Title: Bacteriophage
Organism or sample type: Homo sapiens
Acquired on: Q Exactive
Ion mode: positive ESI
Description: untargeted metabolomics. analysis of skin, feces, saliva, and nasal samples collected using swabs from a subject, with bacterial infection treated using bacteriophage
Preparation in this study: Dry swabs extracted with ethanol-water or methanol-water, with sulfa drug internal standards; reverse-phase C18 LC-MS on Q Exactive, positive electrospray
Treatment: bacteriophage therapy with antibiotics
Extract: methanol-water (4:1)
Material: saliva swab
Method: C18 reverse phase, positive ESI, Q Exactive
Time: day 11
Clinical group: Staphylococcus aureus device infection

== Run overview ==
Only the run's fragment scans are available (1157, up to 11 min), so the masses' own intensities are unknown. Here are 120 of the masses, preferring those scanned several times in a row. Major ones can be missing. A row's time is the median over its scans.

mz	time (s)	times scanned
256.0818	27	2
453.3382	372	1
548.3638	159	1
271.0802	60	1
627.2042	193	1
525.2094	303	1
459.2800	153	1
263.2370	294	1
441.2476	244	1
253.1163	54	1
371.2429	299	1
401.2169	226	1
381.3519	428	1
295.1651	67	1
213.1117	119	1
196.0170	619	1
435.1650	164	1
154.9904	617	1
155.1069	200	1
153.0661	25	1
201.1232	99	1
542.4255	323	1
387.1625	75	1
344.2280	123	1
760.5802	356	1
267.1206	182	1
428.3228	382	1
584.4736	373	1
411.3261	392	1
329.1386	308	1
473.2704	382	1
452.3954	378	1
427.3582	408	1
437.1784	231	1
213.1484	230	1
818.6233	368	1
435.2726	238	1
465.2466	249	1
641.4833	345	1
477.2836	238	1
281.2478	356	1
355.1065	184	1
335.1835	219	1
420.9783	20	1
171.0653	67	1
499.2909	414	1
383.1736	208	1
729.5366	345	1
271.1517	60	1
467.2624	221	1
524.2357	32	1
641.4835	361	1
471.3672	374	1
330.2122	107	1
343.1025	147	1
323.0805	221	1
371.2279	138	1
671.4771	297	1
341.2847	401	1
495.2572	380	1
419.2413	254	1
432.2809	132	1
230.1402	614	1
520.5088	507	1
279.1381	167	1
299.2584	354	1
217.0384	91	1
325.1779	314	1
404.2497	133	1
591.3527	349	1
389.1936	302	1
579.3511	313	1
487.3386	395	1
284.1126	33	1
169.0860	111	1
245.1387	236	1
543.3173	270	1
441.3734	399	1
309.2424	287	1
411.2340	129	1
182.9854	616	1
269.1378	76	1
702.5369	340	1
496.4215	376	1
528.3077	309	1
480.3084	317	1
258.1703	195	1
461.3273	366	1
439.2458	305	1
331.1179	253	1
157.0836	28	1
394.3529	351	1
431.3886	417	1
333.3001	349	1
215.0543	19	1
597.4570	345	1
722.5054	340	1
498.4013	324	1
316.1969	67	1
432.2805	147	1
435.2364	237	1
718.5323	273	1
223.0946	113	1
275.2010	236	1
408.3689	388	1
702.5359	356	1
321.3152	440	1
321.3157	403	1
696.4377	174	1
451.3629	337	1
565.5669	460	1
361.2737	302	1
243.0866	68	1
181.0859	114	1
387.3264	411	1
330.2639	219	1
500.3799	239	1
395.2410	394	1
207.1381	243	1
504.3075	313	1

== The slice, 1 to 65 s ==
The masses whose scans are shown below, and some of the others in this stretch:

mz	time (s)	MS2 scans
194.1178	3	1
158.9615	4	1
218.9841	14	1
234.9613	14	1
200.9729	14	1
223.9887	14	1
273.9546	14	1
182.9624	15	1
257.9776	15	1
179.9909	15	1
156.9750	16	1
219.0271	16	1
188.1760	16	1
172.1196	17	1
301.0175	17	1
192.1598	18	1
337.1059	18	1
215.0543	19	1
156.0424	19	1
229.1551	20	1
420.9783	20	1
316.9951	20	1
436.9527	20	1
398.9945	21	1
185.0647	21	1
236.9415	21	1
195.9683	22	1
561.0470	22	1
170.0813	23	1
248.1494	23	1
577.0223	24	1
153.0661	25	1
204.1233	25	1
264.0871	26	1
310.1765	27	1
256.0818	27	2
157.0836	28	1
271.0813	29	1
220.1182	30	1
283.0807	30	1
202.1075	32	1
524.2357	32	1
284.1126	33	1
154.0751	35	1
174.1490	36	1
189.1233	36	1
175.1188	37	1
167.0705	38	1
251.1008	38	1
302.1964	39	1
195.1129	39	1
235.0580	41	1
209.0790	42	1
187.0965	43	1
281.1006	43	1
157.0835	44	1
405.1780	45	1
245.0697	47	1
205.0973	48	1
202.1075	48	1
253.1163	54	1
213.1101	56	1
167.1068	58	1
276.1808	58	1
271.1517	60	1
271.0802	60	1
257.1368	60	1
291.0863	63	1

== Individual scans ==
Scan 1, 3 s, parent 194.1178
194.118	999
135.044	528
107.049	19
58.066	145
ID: Likely formula C11H16NO2 ([M]+, ion C11H16NO2+).
Candidates for C11H16NO2 [M]+, with the chance of each:
(4-carboxyphenyl)methyl-trimethylazanium, C[N+](C)(C)Cc1ccc(C(=O)O)cc1, p=0.51
(3-carboxyphenyl)methyl-trimethylazanium, C[N+](C)(C)Cc1cccc(C(=O)O)c1, p=0.06
not listed, p=0.43
Annotated peaks:
194.118 = C11H16NO2+ precursor
135.044 = C8H7O2+ loss of C3H9N
58.066 = C3H8N+ loss of C8H8O2

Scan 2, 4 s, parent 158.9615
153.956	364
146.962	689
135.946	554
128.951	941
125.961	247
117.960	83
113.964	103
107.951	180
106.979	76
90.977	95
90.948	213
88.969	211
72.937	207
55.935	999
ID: Reads as salt cluster ion.

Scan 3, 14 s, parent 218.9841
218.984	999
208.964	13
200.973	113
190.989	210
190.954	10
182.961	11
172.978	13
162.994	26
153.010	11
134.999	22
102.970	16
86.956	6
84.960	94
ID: Probably not a sample metabolite as such: calcium adduct ion, CaC8H5NO4+.

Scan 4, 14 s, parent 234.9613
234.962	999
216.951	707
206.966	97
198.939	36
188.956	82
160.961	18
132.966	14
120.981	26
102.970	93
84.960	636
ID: Reads as inorganic or metal-containing ion.

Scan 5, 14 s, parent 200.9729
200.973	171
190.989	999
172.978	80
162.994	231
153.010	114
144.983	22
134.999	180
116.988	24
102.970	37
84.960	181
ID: Probably not a sample metabolite as such: calcium adduct ion, CaC8H3NO3+.

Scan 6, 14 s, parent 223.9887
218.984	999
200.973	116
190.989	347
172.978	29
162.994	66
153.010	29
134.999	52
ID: Reads as metal adduct ion.

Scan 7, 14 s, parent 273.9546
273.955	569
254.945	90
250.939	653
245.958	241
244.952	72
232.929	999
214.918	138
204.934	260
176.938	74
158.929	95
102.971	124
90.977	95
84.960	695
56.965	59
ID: Reads as inorganic or metal-containing ion.

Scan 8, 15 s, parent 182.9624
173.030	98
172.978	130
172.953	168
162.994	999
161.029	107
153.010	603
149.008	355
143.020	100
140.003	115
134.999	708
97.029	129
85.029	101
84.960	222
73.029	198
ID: Formula: undetermined. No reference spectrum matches.

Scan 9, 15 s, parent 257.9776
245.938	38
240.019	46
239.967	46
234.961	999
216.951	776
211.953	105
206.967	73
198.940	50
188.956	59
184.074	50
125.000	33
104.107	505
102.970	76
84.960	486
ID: Reads as inorganic or metal-containing ion.

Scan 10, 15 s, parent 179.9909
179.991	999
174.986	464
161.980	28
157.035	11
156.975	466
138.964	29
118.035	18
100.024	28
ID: Reads as inorganic or metal-containing ion.

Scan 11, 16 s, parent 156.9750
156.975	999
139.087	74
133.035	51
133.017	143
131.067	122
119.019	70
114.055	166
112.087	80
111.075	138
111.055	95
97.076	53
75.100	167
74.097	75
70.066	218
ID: Formula: undetermined. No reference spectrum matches.

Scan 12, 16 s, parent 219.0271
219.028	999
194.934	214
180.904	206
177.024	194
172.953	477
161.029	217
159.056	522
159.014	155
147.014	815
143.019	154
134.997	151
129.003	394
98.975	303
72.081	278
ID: Formula: undetermined. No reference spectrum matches.

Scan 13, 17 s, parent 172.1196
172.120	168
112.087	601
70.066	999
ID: The ion is C6H14N5O+.
Annotated peaks:
172.120 = C6H14N5O+ precursor
112.087 = C5H10N3+ loss of CH4N2O
70.066 = C4H8N+ loss of C2H6N4O

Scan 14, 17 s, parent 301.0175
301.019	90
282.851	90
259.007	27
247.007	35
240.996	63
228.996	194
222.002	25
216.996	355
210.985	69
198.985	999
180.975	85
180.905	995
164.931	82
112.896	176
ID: Reads as inorganic or metal-containing ion.

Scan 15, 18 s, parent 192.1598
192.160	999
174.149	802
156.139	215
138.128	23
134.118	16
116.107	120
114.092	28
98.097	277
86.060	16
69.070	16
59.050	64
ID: Putatively Triisopropanolamine (C9H21NO3, [M+H]+): CC(O)CN(CC(C)O)CC(C)O.
Annotated peaks:
192.160 = C9H22NO3+ precursor
174.149 = C9H20NO2+ loss of H2O
156.139 = C9H18NO+ loss of 2 H2O
138.128 = C9H16N+ loss of 3 H2O
116.107 = C6H14NO+ loss of C3H8O2
114.092 = C6H12NO+
98.097 = C6H12N+
59.050 = C3H7O+ loss of C6H15NO2

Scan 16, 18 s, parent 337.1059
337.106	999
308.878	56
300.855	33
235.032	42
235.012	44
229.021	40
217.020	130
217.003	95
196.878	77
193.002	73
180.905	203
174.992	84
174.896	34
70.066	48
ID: By mass alone: 70.066 C4H8N+. Formula: undetermined. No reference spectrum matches.

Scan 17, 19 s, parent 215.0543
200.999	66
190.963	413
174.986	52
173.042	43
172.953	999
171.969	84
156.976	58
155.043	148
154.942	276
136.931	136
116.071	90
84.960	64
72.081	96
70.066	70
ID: Formula: undetermined. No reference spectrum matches.

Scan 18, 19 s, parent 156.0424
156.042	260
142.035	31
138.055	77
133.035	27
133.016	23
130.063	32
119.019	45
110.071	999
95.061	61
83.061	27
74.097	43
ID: Ion formula probably C3H11NO4P+. The call may need more than this one scan. Some main peaks are unassigned, so the spectrum may be mixed.

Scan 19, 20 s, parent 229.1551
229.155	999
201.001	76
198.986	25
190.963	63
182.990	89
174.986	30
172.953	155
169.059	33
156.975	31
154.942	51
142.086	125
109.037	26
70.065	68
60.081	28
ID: Ion formula probably C11H21N2O3+. The call may need more than this one scan.

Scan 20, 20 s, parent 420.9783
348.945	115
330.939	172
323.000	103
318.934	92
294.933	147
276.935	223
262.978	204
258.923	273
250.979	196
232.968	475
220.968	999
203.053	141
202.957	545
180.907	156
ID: Reads as inorganic or metal-containing ion.

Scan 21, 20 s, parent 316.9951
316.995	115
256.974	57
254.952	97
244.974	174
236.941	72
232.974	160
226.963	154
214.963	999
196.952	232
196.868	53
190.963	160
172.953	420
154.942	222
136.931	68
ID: Reads as inorganic or metal-containing ion.

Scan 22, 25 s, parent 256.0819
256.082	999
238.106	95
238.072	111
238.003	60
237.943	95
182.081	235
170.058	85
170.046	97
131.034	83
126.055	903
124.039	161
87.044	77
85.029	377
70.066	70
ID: The ion is C11H14NO6+.
Annotated peaks:
256.082 = C11H14NO6+ precursor
238.072 = C11H12NO5+ loss of H2O
182.081 = C9H12NO3+ loss of C2H2O3
170.046 = C7H8NO4+ loss of C4H6O2
131.034 = C5H7O4+ loss of C6H7NO2
126.055 = C6H8NO2+ loss of C5H6O4
124.039 = C6H6NO2+ loss of C5H8O4
87.044 = C4H7O2+ loss of C7H7NO4
85.029 = C4H5O2+ loss of C7H9NO4
70.066 = C4H8N+ loss of C7H6O6

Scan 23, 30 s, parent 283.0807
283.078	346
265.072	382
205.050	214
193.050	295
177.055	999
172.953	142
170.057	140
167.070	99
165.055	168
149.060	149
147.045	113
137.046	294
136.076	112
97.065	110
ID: Ion formula probably C13H15O7+.
Annotated peaks:
265.072 = C13H13O6+ loss of H2O
205.050 = C11H9O4+ loss of C2H6O3
193.050 = C10H9O4+ loss of C3H6O3
177.055 = C10H9O3+ loss of C3H6O4
170.057 = C8H10O4+•
167.070 = C9H11O3+ loss of C4H4O4
165.055 = C9H9O3+ loss of C4H6O4
149.060 = C9H9O2+ loss of C4H6O5
147.045 = C9H7O2+ loss of C4H8O5
97.065 = C6H9O+ loss of C7H6O6

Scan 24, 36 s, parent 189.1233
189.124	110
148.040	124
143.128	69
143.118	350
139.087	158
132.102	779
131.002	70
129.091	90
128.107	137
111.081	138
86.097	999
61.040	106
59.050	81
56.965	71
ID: Likely formula C8H16N2O3 ([M+H]+, ion C8H17N2O3+). Likely class: Carboxylic acids and derivatives.
Candidates for C8H16N2O3 [M+H]+, with the chance of each:
Gly-Ile, CCC(C)C(NC(=O)CN)C(=O)O, p=0.14
Gly-Leu, CC(C)CC(NC(=O)CN)C(=O)O, p=0.12
not listed, p=0.74
Annotated peaks:
189.124 = C8H17N2O3+ precursor
143.118 = C7H15N2O+ loss of CH2O2
139.087 = C7H11N2O+
132.102 = C6H14NO2+ loss of C2H3NO
129.091 = C7H13O2+ loss of CH4N2O
128.107 = C7H14NO+ loss of CH3NO2
111.081 = C7H11O+ loss of CH6N2O2
86.097 = C5H12N+ loss of C3H5NO3
59.050 = C3H7O+ loss of C5H10N2O2

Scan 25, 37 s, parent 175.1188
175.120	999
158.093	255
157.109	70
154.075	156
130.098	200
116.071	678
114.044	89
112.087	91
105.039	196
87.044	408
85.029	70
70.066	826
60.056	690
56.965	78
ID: Level 3: C6H14N4O2 | [M+H]+ | Arginine or isomer | N=C(N)NCCCC(N)C(=O)O.
Annotated peaks:
175.120 = C6H15N4O2+ precursor
158.093 = C6H12N3O2+ loss of NH3
157.109 = C6H13N4O+ loss of H2O
130.098 = C5H12N3O+ loss of CH3NO
116.071 = C5H10NO2+ loss of CH5N3
112.087 = C5H10N3+ loss of CH5NO2
70.066 = C4H8N+ loss of C2H7N3O2

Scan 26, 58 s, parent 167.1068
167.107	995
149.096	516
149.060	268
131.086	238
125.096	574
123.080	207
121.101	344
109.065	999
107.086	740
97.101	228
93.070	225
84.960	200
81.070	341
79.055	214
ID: The ion is C10H15O2+.
Annotated peaks:
167.107 = C10H15O2+ precursor
149.096 = C10H13O+ loss of H2O
131.086 = C10H11+ loss of 2 H2O
125.096 = C8H13O+ loss of C2H2O
123.080 = C8H11O+ loss of C2H4O
121.101 = C9H13+ loss of CH2O2
109.065 = C7H9O+ loss of C3H6O
107.086 = C8H11+ loss of C2H4O2
97.101 = C7H13+ loss of C3H2O2
93.070 = C7H9+ loss of C3H6O2
81.070 = C6H9+ loss of C4H6O2
79.055 = C6H7+ loss of C4H8O2

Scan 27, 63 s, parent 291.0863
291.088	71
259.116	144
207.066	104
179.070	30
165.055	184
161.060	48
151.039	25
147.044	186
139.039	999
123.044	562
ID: [M+H]+, C15H14O6, Oc1cc(O)c2c(c1)OC(c1ccc(O)c(O)c1)C(O)C2, epicatechin [level 2] The isomer 3`,4,4`,5,7-Pentahydroxyflavan (Oc1cc(O)c2c(c1)OC(c1ccc(O)c(O)c1)CC2O) fits about as well.
Annotated peaks:
291.088 = C15H15O6+ precursor
207.066 = C11H11O4+ loss of C4H4O2
179.070 = C10H11O3+ loss of C5H4O3
165.055 = C9H9O3+ loss of C6H6O3
161.060 = C10H9O2+ loss of C5H6O4
151.039 = C8H7O3+ loss of C7H8O3
147.044 = C9H7O2+ loss of C6H8O4
139.039 = C7H7O3+ loss of C8H8O3
123.044 = C7H7O2+ loss of C8H8O4

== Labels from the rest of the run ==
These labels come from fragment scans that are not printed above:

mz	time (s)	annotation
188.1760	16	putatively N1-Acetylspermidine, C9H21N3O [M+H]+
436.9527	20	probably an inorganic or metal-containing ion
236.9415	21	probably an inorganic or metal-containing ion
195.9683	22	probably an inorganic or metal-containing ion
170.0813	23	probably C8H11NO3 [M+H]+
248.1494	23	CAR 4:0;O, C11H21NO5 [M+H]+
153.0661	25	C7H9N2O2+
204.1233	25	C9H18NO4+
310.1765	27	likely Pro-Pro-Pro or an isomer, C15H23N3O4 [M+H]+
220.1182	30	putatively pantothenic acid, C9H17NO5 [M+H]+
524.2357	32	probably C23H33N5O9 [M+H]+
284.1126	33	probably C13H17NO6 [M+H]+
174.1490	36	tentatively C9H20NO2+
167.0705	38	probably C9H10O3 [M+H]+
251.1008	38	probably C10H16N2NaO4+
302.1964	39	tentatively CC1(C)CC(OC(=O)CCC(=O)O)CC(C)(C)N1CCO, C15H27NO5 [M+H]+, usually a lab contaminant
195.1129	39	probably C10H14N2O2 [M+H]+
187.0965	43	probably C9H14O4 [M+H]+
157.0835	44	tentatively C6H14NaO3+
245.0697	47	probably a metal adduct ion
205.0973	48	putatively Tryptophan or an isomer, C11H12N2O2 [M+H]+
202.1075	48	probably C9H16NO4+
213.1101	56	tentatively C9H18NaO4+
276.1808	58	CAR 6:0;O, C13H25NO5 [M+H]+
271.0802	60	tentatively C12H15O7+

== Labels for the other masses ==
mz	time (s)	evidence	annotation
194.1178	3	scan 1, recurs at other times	probably C11H16NO2 [M]+ (perhaps background, or a peak's tail)
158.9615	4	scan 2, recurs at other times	probably a salt cluster ion (perhaps background, or a peak's tail)
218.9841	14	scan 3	probably a calcium adduct ion
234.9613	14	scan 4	probably an inorganic or metal-containing ion
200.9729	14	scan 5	probably a calcium adduct ion
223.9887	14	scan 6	probably a metal adduct ion
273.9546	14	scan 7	probably an inorganic or metal-containing ion
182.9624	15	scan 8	no label
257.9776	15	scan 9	probably an inorganic or metal-containing ion
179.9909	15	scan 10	probably an inorganic or metal-containing ion
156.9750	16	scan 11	no label
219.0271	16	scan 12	no label
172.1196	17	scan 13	C6H14N5O+
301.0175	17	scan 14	probably an inorganic or metal-containing ion
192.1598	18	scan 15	putatively Triisopropanolamine, C9H21NO3 [M+H]+, usually a lab contaminant
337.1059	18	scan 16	no label
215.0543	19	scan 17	no label
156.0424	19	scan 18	tentatively C3H11NO4P+ (the spectrum may be mixed)
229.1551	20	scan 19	tentatively C11H21N2O3+
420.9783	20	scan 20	probably an inorganic or metal-containing ion
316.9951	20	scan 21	probably an inorganic or metal-containing ion
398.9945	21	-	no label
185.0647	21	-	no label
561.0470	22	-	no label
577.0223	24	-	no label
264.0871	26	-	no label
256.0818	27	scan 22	C11H14NO6+
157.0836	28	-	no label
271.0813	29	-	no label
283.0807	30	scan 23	tentatively C13H15O7+
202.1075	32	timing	probably [M+H-H2O]+ of the molecule that gives 220.1182 (putatively pantothenic acid)
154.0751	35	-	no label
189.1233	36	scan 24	probably C8H16N2O3 [M+H]+
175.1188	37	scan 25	tentatively Arginine or an isomer, C6H14N4O2 [M+H]+
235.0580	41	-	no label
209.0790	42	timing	probably [M+Na]+ of the molecule that gives 187.0965 (C9H14O4)
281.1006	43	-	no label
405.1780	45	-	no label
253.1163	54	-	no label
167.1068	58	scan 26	C10H15O2+
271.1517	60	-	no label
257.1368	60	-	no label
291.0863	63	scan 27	putatively epicatechin or an isomer, C15H14O6 [M+H]+

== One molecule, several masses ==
- At 30 s, 2 masses probably come from one molecule, putatively pantothenic acid (C9H17NO5): 220.1182 [M+H]+ and 202.1075 [M+H-H2O]+.
- At 43 s, 2 masses probably come from one molecule, C9H14O4: 187.0965 [M+H]+ and 209.0790 [M+Na]+.